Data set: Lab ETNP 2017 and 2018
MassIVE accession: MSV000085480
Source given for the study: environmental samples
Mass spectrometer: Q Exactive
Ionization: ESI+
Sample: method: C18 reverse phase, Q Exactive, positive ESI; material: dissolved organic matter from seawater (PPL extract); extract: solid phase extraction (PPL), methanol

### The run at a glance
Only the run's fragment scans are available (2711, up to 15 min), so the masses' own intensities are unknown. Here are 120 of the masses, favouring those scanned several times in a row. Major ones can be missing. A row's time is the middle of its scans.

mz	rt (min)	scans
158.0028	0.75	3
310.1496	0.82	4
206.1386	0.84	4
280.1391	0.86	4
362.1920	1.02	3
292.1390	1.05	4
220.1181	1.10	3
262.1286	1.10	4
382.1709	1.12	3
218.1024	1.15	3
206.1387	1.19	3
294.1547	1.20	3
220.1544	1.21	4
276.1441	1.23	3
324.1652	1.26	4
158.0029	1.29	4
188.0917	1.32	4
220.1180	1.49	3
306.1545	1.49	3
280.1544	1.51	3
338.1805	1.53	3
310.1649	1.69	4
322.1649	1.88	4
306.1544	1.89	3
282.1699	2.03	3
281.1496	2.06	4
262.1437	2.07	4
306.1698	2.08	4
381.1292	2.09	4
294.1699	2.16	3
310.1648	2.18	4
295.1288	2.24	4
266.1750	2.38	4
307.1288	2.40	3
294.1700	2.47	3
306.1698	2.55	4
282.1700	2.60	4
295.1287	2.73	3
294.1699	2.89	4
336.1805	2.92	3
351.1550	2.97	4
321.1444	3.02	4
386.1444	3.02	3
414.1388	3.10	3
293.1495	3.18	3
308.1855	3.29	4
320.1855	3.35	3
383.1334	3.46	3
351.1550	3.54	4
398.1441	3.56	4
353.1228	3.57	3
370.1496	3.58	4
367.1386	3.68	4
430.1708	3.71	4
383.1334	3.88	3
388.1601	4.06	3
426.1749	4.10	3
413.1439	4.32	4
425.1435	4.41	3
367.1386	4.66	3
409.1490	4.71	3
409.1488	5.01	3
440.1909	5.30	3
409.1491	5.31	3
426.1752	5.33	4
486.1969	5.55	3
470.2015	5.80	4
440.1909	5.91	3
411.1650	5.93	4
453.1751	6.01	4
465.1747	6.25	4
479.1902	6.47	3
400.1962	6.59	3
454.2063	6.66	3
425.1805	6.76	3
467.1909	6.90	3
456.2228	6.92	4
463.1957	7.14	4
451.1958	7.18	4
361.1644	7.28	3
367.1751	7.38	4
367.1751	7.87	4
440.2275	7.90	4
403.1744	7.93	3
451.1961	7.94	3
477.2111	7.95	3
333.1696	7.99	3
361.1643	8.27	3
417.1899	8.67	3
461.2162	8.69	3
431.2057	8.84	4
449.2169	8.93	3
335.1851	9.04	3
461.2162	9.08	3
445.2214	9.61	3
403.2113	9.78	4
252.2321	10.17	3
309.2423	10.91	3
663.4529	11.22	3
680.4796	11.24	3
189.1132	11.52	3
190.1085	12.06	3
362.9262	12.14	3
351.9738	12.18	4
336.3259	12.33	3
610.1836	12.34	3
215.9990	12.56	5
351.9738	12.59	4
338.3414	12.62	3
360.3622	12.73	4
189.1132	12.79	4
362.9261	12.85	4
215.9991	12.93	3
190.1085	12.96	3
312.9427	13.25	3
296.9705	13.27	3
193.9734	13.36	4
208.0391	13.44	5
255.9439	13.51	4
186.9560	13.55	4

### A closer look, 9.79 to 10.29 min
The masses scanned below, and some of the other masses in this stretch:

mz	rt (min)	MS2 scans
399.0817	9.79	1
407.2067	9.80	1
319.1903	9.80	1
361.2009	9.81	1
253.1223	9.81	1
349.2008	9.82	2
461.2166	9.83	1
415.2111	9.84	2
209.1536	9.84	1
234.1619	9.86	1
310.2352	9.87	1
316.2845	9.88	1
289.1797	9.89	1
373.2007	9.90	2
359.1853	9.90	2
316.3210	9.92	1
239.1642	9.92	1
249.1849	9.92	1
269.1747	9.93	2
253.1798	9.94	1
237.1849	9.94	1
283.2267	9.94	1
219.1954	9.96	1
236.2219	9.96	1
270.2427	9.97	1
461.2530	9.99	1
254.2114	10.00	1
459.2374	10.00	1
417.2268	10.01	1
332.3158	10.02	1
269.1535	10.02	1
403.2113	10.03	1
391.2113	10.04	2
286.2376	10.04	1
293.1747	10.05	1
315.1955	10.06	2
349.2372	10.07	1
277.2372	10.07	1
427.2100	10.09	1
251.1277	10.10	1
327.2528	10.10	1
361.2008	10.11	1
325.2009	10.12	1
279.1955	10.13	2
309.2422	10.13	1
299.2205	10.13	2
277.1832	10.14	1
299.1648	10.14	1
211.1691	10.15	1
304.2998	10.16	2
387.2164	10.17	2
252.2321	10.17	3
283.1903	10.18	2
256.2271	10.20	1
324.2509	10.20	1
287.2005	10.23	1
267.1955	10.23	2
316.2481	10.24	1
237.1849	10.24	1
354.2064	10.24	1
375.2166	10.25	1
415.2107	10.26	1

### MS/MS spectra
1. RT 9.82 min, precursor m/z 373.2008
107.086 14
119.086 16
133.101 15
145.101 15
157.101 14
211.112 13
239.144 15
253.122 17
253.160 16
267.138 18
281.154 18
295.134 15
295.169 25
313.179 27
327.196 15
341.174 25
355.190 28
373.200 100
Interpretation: Composition C22H29O5+; not identified further. Estimated probability 1.00.
Assigned peaks:
107.086: C8H11+
119.086: C9H11+
133.101: C10H13+
145.101: C11H13+
157.101: C12H13+
211.112: C15H15O+
239.144: C17H19O+
253.122: C17H17O2+
267.138: C18H19O2+
281.154: C19H21O2+ (C3H8O3 lost)
295.134: C19H19O3+
295.169: C20H23O2+ (C2H6O3 lost)
313.179: C20H25O3+ (C2H4O2 lost)
327.196: C21H27O3+ (CH2O2 lost)
341.174: C21H25O4+ (CH4O lost)
355.190: C22H27O4+ (H2O lost)
373.200: precursor

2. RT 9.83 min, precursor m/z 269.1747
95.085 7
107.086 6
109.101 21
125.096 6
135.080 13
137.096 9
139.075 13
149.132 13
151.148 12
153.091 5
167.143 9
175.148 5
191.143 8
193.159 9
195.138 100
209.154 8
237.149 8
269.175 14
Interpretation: C15H25O4+; most likely C15H24O4 as [M+H]+. No structure assigned. Estimated probability 0.91.
Assigned peaks:
95.085: C7H11+
107.086: C8H11+
109.101: C8H13+
125.096: C8H13O+
135.080: C9H11O+
137.096: C9H13O+
139.075: C8H11O2+
149.132: C11H17+
151.148: C11H19+
153.091: C9H13O2+
167.143: C11H19O+
175.148: C13H19+ (C2H6O4 lost)
191.143: C13H19O+ (C2H6O3 lost)
193.159: C13H21O+ (C2H4O3 lost)
195.138: C12H19O2+ (C3H6O2 lost)
209.154: C13H21O2+ (C2H4O2 lost)
237.149: C14H21O3+ (CH4O lost)
269.175: precursor

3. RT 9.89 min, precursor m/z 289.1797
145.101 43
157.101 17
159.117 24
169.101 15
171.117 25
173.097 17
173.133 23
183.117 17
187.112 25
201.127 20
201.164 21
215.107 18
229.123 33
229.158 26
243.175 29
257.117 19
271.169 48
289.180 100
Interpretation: Composition C18H25O3+; not identified further. Estimated probability 0.98.
Assigned peaks:
145.101: C11H13+
157.101: C12H13+
159.117: C12H15+
169.101: C13H13+
171.117: C13H15+
173.097: C12H13O+
173.133: C13H17+
183.117: C14H15+
187.112: C13H15O+
201.127: C14H17O+ (C4H8O2 lost)
201.164: C15H21+ (C3H4O3 lost)
215.107: C14H15O2+ (C4H10O lost)
229.123: C15H17O2+ (C3H8O lost)
229.158: C16H21O+ (C2H4O2 lost)
243.175: C17H23O+ (CH2O2 lost)
271.169: C18H23O2+ (H2O lost)
289.180: precursor

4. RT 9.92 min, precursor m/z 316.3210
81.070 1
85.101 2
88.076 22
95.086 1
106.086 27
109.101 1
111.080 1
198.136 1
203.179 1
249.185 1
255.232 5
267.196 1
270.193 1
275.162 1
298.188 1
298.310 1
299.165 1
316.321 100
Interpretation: Composition C19H42NO2+; not identified further. Estimated probability 1.00.
Assigned peaks:
85.101: C6H13+
95.086: C7H11+
298.310: C19H40NO+ (H2O lost)
316.321: precursor

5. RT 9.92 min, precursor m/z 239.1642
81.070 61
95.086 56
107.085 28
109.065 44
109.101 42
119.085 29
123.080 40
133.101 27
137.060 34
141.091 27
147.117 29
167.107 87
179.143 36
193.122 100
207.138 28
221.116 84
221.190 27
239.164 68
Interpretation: C14H23O3+; most likely C14H22O3 as [M+H]+. No structure assigned. Estimated probability 0.93.
Assigned peaks:
81.070: C6H9+
95.086: C7H11+
107.085: C8H11+
109.065: C7H9O+
109.101: C8H13+
119.085: C9H11+
123.080: C8H11O+
133.101: C10H13+
137.060: C8H9O2+
141.091: C8H13O2+ (C6H10O lost)
147.117: C11H15+ (C3H8O3 lost)
167.107: C10H15O2+ (C4H8O lost)
179.143: C12H19O+ (C2H4O2 lost)
193.122: C12H17O2+ (C2H6O lost)
207.138: C13H19O2+ (CH4O lost)
239.164: precursor

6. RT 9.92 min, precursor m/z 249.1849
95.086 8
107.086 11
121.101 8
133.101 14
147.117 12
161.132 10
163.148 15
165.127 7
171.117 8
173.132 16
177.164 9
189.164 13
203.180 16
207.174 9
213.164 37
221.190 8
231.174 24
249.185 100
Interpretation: Composition C16H25O2+; not identified further. Estimated probability 1.00.
Assigned peaks:
95.086: C7H11+
107.086: C8H11+
121.101: C9H13+
133.101: C10H13+
147.117: C11H15+
161.132: C12H17+ (C4H8O2 lost)
163.148: C12H19+ (C4H6O2 lost)
165.127: C11H17O+ (C5H8O lost)
171.117: C13H15+
173.132: C13H17+ (C3H8O2 lost)
177.164: C13H21+ (C3H4O2 lost)
189.164: C14H21+ (C2H4O2 lost)
203.180: C15H23+ (CH2O2 lost)
207.174: C14H23O+ (C2H2O lost)
213.164: C16H21+ (2 H2O lost)
221.190: C15H25O+ (CO lost)
231.174: C16H23O+ (H2O lost)
249.185: precursor

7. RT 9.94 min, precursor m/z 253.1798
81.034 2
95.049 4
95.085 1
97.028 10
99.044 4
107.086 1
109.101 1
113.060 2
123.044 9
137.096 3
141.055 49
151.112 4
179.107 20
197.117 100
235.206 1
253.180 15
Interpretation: C15H25O3+; most likely C15H24O3 as [M+H]+. No structure assigned. Estimated probability 0.94.
Assigned peaks:
97.028: C5H5O2+
123.044: C7H7O2+
141.055: C7H9O3+
151.112: C10H15O+
179.107: C11H15O2+ (C4H10O lost)
197.117: C11H17O3+ (C4H8 lost)
253.180: precursor
Possible structures for C15H24O3 [M+H]+ (probability):
5,7-ditert-butyl-8-oxabicyclo[3.2.1]octane-3,6-dione, CC(C)(C)C1C(=O)C2(C(C)(C)C)CC(=O)CC1O2, p=0.09
CC(C)(C)CC(=O)C=CC=CC(=O)OC(C)(C)C (in silico), p=0.04
none of these, p=0.87

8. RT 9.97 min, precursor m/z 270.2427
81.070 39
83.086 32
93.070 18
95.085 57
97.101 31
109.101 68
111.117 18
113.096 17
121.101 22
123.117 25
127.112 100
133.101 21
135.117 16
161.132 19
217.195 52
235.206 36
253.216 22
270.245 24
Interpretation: Composition C16H32NO2+; not identified further. Estimated probability 0.99.
Assigned peaks:
81.070: C6H9+
83.086: C6H11+
93.070: C7H9+
95.085: C7H11+
97.101: C7H13+
109.101: C8H13+
111.117: C8H15+
113.096: C7H13O+
121.101: C9H13+
123.117: C9H15+
127.112: C8H15O+
133.101: C10H13+
135.117: C10H15+
217.195: C16H25+ (2 H2O + NH3 lost)
235.206: C16H27O+ (H2O + NH3 lost)
253.216: C16H29O2+ (NH3 lost)
270.245: precursor

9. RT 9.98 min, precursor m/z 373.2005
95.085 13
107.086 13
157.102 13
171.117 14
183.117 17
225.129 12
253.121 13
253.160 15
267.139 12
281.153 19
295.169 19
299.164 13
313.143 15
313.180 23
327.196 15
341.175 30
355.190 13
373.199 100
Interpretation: Composition C22H29O5+; not identified further. Estimated probability 1.00.
Assigned peaks:
95.085: C7H11+
107.086: C8H11+
157.102: C12H13+
171.117: C13H15+
183.117: C14H15+
281.153: C19H21O2+ (C3H8O3 lost)
295.169: C20H23O2+ (C2H6O3 lost)
299.164: C19H23O3+ (C3H6O2 lost)
313.143: C19H21O4+ (C3H8O lost)
313.180: C20H25O3+ (C2H4O2 lost)
327.196: C21H27O3+ (CH2O2 lost)
341.175: C21H25O4+ (CH4O lost)
355.190: C22H27O4+ (H2O lost)
373.199: precursor

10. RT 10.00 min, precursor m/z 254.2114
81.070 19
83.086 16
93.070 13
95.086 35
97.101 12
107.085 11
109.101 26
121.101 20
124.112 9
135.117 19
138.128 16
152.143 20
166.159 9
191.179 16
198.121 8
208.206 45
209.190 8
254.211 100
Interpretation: Composition C15H28NO2+; not identified further. Estimated probability 0.99.
Assigned peaks:
81.070: C6H9+
83.086: C6H11+
93.070: C7H9+
95.086: C7H11+
97.101: C7H13+
107.085: C8H11+
109.101: C8H13+
121.101: C9H13+
124.112: C8H14N+
135.117: C10H15+
138.128: C9H16N+
152.143: C10H18N+
166.159: C11H20N+ (C4H8O2 lost)
191.179: C14H23+ (CH5NO2 lost)
208.206: C14H26N+ (CH2O2 lost)
209.190: C14H25O+ (CH3NO lost)
254.211: precursor

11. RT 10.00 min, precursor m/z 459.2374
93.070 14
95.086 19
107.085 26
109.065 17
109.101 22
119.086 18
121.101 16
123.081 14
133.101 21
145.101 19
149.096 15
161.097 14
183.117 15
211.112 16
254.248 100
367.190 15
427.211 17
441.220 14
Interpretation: Losses from the precursor: CH4O to 427.211. Fragments with one fitting formula: 149.096 C10H13O+, 145.101 C11H13+, 133.101 C10H13+, 123.081 C8H11O+, 121.101 C9H13+, 119.086 C9H11+, 109.101 C8H13+, 109.065 C7H9O+, 107.085 C8H11+, 95.086 C7H11+, 93.070 C7H9+.

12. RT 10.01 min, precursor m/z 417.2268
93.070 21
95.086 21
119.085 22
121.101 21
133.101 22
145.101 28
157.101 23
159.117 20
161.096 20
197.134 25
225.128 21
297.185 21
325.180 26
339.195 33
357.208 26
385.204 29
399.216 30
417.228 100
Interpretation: Composition C24H33O6+; not identified further. Estimated probability 1.00.
Assigned peaks:
93.070: C7H9+
95.086: C7H11+
119.085: C9H11+
121.101: C9H13+
133.101: C10H13+
145.101: C11H13+
157.101: C12H13+
159.117: C12H15+
161.096: C11H13O+
225.128: C16H17O+
297.185: C20H25O2+
325.180: C21H25O3+ (C3H8O3 lost)
339.195: C22H27O3+ (C2H6O3 lost)
399.216: C24H31O5+ (H2O lost)
417.228: precursor
Possible structures for C24H32O6 [M+H]+ (probability):
Asperterpene F, C=C1CC2C3(C)CCC(=O)C(C)(C)C3C(=O)C(O)C2(C)C2C(=O)OC(C)C(=O)C12C, p=0.08
Okilactomycin, C=C1C(=O)C2(C)C(=O)OC34CC(C)C(C(=O)O)=CC3CCCC(C)CC(C)C1OC24, p=0.04
none of these, p=0.88

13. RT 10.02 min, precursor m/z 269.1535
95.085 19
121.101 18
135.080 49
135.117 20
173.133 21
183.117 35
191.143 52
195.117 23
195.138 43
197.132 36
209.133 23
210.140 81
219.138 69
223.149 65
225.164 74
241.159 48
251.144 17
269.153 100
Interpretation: Composition C18H21O2+; not identified further. Estimated probability 1.00.
Assigned peaks:
95.085: C7H11+
121.101: C9H13+
135.080: C9H11O+
135.117: C10H15+
173.133: C13H17+ (C5H4O2 lost)
183.117: C14H15+ (C4H6O2 lost)
195.117: C15H15+ (C3H6O2 lost)
197.132: C15H17+ (C3H4O2 lost)
209.133: C16H17+ (C2H4O2 lost)
210.140: C16H18+•
219.138: C14H19O2+ (C4H2 lost)
223.149: C17H19+ (CH2O2 lost)
225.164: C17H21+ (CO2 lost)
241.159: C17H21O+ (CO lost)
269.153: precursor

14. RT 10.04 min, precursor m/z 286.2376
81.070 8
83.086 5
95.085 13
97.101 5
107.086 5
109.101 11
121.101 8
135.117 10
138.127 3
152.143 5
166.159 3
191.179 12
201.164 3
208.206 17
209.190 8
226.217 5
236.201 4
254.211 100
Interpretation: C16H32NO3+; most likely C16H31NO3 as [M+H]+. No structure assigned. Estimated probability 0.99.
Assigned peaks:
81.070: C6H9+
83.086: C6H11+
95.085: C7H11+
97.101: C7H13+
107.086: C8H11+
109.101: C8H13+
121.101: C9H13+
135.117: C10H15+
152.143: C10H18N+
191.179: C14H23+
208.206: C14H26N+ (C2H6O3 lost)
209.190: C14H25O+ (C2H7NO2 lost)
226.217: C14H28NO+ (C2H4O2 lost)
254.211: C15H28NO2+ (CH4O lost)

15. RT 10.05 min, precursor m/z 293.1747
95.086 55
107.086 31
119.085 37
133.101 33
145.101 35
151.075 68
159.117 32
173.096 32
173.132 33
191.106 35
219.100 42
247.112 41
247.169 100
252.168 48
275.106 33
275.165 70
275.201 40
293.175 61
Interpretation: Best ion formula, uncertain: C17H25O4+. Estimated probability 0.80.
Assigned peaks:
95.086: C7H11+
107.086: C8H11+
119.085: C9H11+
133.101: C10H13+
145.101: C11H13+
151.075: C9H11O2+
159.117: C12H15+
173.096: C12H13O+
173.132: C13H17+
191.106: C12H15O2+
247.169: C16H23O2+ (CH2O2 lost)
275.165: C17H23O3+ (H2O lost)
293.175: precursor

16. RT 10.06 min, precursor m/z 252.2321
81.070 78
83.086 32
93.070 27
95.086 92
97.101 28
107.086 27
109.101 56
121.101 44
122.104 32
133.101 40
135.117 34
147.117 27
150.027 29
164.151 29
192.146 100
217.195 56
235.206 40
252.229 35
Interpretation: C16H30NO+; most likely C16H29NO as [M+H]+. No structure assigned. Estimated probability 0.72.
Assigned peaks:
81.070: C6H9+
83.086: C6H11+
93.070: C7H9+
95.086: C7H11+
97.101: C7H13+
107.086: C8H11+
109.101: C8H13+
121.101: C9H13+
133.101: C10H13+
135.117: C10H15+
217.195: C16H25+ (H2O + NH3 lost)
235.206: C16H27O+ (NH3 lost)

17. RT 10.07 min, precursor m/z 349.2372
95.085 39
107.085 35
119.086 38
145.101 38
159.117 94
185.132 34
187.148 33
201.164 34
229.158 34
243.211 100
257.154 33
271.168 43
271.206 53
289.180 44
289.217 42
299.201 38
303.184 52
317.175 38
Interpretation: Composition C21H33O4+; not identified further. Estimated probability 1.00.
Assigned peaks:
95.085: C7H11+
107.085: C8H11+
119.086: C9H11+
145.101: C11H13+
159.117: C12H15+
185.132: C14H17+
187.148: C14H19+
201.164: C15H21+
229.158: C16H21O+
243.211: C18H27+
271.206: C19H27O+ (C2H6O3 lost)
289.180: C18H25O3+ (C3H8O lost)
289.217: C19H29O2+ (C2H4O2 lost)
299.201: C20H27O2+

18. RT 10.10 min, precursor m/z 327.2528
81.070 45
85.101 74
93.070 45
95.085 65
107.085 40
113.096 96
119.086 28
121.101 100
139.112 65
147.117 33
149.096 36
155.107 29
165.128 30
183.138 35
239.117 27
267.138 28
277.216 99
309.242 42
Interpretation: C19H35O4+; most likely C19H34O4 as [M+H]+. No structure assigned. Estimated probability 0.93.
Assigned peaks:
81.070: C6H9+
85.101: C6H13+
93.070: C7H9+
95.085: C7H11+
107.085: C8H11+
113.096: C7H13O+
119.086: C9H11+
121.101: C9H13+
139.112: C9H15O+
147.117: C11H15+
149.096: C10H13O+
155.107: C9H15O2+
165.128: C11H17O+
183.138: C11H19O2+
277.216: C18H29O2+
309.242: C19H33O3+ (H2O lost)

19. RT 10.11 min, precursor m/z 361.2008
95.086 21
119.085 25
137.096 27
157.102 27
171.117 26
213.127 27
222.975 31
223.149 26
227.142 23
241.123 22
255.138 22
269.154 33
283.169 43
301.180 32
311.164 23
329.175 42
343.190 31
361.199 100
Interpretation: Composition C21H29O5+; not identified further. Estimated probability 1.00.
Assigned peaks:
95.086: C7H11+
119.085: C9H11+
137.096: C9H13O+
157.102: C12H13+
171.117: C13H15+
213.127: C15H17O+
223.149: C17H19+
241.123: C16H17O2+
255.138: C17H19O2+
269.154: C18H21O2+ (C3H8O3 lost)
283.169: C19H23O2+ (C2H6O3 lost)
301.180: C19H25O3+ (C2H4O2 lost)
311.164: C20H23O3+
329.175: C20H25O4+ (CH4O lost)
343.190: C21H27O4+ (H2O lost)
361.199: precursor

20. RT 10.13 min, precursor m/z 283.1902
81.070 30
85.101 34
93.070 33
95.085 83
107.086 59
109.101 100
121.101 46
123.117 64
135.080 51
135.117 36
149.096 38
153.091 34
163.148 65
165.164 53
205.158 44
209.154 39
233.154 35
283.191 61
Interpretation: C16H27O4+; most likely C16H26O4 as [M+H]+. No structure assigned. Estimated probability 0.84.
Assigned peaks:
81.070: C6H9+
85.101: C6H13+
93.070: C7H9+
95.085: C7H11+
107.086: C8H11+
109.101: C8H13+
121.101: C9H13+
123.117: C9H15+
135.080: C9H11O+
135.117: C10H15+
149.096: C10H13O+
153.091: C9H13O2+
163.148: C12H19+
165.164: C12H21+
205.158: C14H21O+ (C2H6O3 lost)
209.154: C13H21O2+ (C3H6O2 lost)
233.154: C15H21O2+
283.191: precursor

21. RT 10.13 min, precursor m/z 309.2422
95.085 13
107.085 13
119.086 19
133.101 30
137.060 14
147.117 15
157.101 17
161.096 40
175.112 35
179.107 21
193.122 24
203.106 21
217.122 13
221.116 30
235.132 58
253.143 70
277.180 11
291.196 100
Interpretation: Best ion formula, uncertain: C19H33O3+. Some main peaks are unassigned, so the spectrum may be mixed.

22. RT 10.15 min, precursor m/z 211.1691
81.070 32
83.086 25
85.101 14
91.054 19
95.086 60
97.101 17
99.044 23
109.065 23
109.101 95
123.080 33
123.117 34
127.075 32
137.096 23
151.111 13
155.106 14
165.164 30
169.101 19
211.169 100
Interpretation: C13H23O2+; most likely C13H22O2 as [M+H]+. No structure assigned. Estimated probability 0.97.
Assigned peaks:
81.070: C6H9+
83.086: C6H11+
85.101: C6H13+
91.054: C7H7+
95.086: C7H11+
97.101: C7H13+
99.044: C5H7O2+
109.065: C7H9O+
109.101: C8H13+
123.080: C8H11O+ (C5H12O lost)
123.117: C9H15+ (C4H8O2 lost)
127.075: C7H11O2+ (C6H12 lost)
137.096: C9H13O+ (C4H10O lost)
151.111: C10H15O+ (C3H8O lost)
155.106: C9H15O2+ (C4H8 lost)
165.164: C12H21+ (CH2O2 lost)
211.169: precursor

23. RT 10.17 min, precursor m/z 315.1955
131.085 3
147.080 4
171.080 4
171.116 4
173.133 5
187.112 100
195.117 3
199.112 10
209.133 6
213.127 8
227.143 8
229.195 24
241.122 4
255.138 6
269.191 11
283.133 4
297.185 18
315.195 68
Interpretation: Formula C20H26O3, ion [M+H]+. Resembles 1,4a-dimethyl-9-oxo-7-propan-2-yl-3,4,10,10a-tetrahydro-2H-phenanthrene-1-carboxylic acid (CC(C)c1ccc2c(c1)C(=O)CC1C(C)(C(=O)O)CCCC21C) but not peak for peak; possibly an isomer.
Assigned peaks:
131.085: C10H11+
147.080: C10H11O+
171.080: C12H11O+
173.133: C13H17+
187.112: C13H15O+
199.112: C14H15O+
209.133: C16H17+
213.127: C15H17O+
227.143: C16H19O+ (C4H8O2 lost)
269.191: C19H25O+ (CH2O2 lost)
315.195: precursor

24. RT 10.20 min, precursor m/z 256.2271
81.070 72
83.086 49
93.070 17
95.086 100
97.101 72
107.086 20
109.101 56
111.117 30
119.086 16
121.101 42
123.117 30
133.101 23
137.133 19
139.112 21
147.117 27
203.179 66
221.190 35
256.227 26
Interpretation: Composition C15H30NO2+; not identified further. Estimated probability 0.99.
Assigned peaks:
81.070: C6H9+
83.086: C6H11+
93.070: C7H9+
95.086: C7H11+
97.101: C7H13+
107.086: C8H11+
109.101: C8H13+
111.117: C8H15+
119.086: C9H11+
121.101: C9H13+
123.117: C9H15+
133.101: C10H13+
137.133: C10H17+
139.112: C9H15O+
203.179: C15H23+ (2 H2O + NH3 lost)
221.190: C15H25O+ (H2O + NH3 lost)
256.227: precursor

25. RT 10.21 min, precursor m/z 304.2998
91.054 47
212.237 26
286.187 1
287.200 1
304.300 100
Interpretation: Composition C21H38N+; not identified further. Estimated probability 1.00.
Assigned peaks:
91.054: C7H7+
212.237: C14H30N+ (C7H8 lost)
304.300: precursor

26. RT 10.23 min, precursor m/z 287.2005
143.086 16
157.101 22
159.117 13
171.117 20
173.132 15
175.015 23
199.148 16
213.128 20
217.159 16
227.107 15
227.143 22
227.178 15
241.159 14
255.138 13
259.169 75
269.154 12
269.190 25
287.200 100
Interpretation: Composition C19H27O2+; not identified further. Estimated probability 1.00.
Assigned peaks:
143.086: C11H11+
157.101: C12H13+
159.117: C12H15+
171.117: C13H15+
173.132: C13H17+
199.148: C15H19+ (C4H8O2 lost)
213.128: C15H17O+ (C4H10O lost)
217.159: C15H21O+ (C4H6O lost)
227.143: C16H19O+ (C3H8O lost)
241.159: C17H21O+ (C2H6O lost)
259.169: C17H23O2+ (C2H4 lost)
269.190: C19H25O+ (H2O lost)
287.200: precursor

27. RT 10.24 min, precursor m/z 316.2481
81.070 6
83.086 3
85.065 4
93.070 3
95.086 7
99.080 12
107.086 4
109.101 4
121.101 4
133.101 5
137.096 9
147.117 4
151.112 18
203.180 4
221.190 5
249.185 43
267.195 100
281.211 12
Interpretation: Composition C17H34NO4+; not identified further. Estimated probability 1.00.
Assigned peaks:
81.070: C6H9+
85.065: C5H9O+
95.086: C7H11+
99.080: C6H11O+
107.086: C8H11+
109.101: C8H13+
133.101: C10H13+
137.096: C9H13O+
151.112: C10H15O+
203.180: C15H23+
221.190: C15H25O+
249.185: C16H25O2+
267.195: C16H27O3+
281.211: C17H29O3+ (H2O + NH3 lost)

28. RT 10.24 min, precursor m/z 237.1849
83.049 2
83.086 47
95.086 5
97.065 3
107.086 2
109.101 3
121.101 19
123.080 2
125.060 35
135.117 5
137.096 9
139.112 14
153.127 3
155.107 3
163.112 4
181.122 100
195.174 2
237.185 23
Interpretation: C15H25O2+; most likely C15H24O2 as [M+H]+. No structure assigned. Estimated probability 0.98.
Assigned peaks:
83.086: C6H11+
95.086: C7H11+
121.101: C9H13+
125.060: C7H9O2+
135.117: C10H15+
137.096: C9H13O+
139.112: C9H15O+ (C6H10O lost)
181.122: C11H17O2+ (C4H8 lost)
237.185: precursor
Possible structures for C15H24O2 [M+H]+ (probability):
BHT-OH, CC1(O)C=C(C(C)(C)C)C(=O)C(C(C)(C)C)=C1, p=0.10
none of these, p=0.90

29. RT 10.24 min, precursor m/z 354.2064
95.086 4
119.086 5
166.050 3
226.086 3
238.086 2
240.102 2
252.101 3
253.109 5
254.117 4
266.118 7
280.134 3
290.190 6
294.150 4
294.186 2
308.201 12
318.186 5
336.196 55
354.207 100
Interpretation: Composition C22H28NO3+; not identified further. Estimated probability 1.00.
Assigned peaks:
95.086: C7H11+
119.086: C9H11+
166.050: C8H8NO3+
226.086: C14H12NO2+
252.101: C16H14NO2+
254.117: C16H16NO2+
266.118: C17H16NO2+ (C5H12O lost)
290.190: C21H24N+ (CH2O2 + H2O lost)
294.186: C20H24NO+ (C2H4O2 lost)
308.201: C21H26NO+ (CH2O2 lost)
318.186: C22H24NO+ (2 H2O lost)
336.196: C22H26NO2+ (H2O lost)
354.207: precursor

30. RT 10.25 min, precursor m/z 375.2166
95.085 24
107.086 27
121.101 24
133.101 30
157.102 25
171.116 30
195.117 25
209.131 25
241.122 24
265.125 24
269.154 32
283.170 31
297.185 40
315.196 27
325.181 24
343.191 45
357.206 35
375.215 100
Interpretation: Composition C22H31O5+; not identified further. Estimated probability 1.00.
Assigned peaks:
95.085: C7H11+
107.086: C8H11+
121.101: C9H13+
133.101: C10H13+
157.102: C12H13+
171.116: C13H15+
195.117: C15H15+
241.122: C16H17O2+
269.154: C18H21O2+
283.170: C19H23O2+ (C3H8O3 lost)
297.185: C20H25O2+ (C2H6O3 lost)
315.196: C20H27O3+ (C2H4O2 lost)
343.191: C21H27O4+ (CH4O lost)
357.206: C22H29O4+ (H2O lost)
375.215: precursor

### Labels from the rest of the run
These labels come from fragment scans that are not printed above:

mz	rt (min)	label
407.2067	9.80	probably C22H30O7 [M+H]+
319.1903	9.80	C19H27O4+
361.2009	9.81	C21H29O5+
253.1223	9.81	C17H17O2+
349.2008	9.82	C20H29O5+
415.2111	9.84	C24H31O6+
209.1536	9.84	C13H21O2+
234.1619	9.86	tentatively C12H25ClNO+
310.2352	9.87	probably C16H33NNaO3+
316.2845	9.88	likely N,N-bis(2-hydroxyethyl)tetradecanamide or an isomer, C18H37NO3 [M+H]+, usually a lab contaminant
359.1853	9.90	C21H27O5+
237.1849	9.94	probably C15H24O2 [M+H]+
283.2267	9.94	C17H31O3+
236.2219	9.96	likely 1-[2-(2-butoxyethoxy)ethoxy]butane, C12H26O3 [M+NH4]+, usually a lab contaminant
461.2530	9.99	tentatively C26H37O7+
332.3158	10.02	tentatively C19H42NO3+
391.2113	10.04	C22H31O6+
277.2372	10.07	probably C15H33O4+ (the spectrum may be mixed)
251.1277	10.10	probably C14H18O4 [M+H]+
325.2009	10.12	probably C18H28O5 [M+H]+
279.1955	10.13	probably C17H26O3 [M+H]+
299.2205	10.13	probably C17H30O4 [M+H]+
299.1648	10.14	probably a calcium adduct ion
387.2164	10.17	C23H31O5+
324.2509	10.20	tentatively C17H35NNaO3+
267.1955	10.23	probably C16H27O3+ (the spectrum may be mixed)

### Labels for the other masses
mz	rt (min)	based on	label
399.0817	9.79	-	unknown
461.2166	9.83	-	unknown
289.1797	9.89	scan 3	C18H25O3+
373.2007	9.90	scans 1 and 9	C22H29O5+
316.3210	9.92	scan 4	C19H42NO2+
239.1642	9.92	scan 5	probably C14H22O3 [M+H]+
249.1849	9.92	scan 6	C16H25O2+
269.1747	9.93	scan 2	probably C15H24O4 [M+H]+
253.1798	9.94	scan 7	probably C15H24O3 [M+H]+
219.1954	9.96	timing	probably [M+H]+ of the molecule that gives 236.2219 (likely 1-[2-(2-butoxyethoxy)ethoxy]butane), usually a lab contaminant
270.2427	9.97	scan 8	C16H32NO2+
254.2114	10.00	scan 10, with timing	probably [M+NH4]+ of the molecule that gives 237.1849 (C15H24O2)
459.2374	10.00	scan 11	unknown
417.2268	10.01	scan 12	C24H33O6+
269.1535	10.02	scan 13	C18H21O2+
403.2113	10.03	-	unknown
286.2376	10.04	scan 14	probably C16H31NO3 [M+H]+
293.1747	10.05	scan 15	tentatively C17H25O4+
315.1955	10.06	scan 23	tentatively 1,4a-dimethyl-9-oxo-7-propan-2-yl-3,4,10,10a-tetrahydro-2H-phenanthrene-1-carboxylic acid or an isomer, C20H26O3 [M+H]+
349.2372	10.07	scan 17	C21H33O4+
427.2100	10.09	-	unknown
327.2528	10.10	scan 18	probably C19H34O4 [M+H]+
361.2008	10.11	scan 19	C21H29O5+
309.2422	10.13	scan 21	tentatively C19H33O3+ (the spectrum may be mixed)
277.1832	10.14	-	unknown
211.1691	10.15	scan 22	probably C13H22O2 [M+H]+
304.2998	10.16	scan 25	C21H38N+
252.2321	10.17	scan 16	probably C16H29NO [M+H]+
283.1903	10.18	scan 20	probably C16H26O4 [M+H]+
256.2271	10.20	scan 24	C15H30NO2+
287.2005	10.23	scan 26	C19H27O2+
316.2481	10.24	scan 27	C17H34NO4+
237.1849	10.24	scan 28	probably C15H24O2 [M+H]+
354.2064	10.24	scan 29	C22H28NO3+
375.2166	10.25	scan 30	C22H31O5+
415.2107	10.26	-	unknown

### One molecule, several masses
- At 9.94 min, 2 masses probably come from one molecule, C15H24O2: 237.1849 [M+H]+ and 254.2114 [M+NH4]+.
- At 9.96 min, 2 masses probably come from one molecule, likely 1-[2-(2-butoxyethoxy)ethoxy]butane (C12H26O3), usually a lab contaminant: 236.2219 [M+NH4]+ and 219.1954 [M+H]+.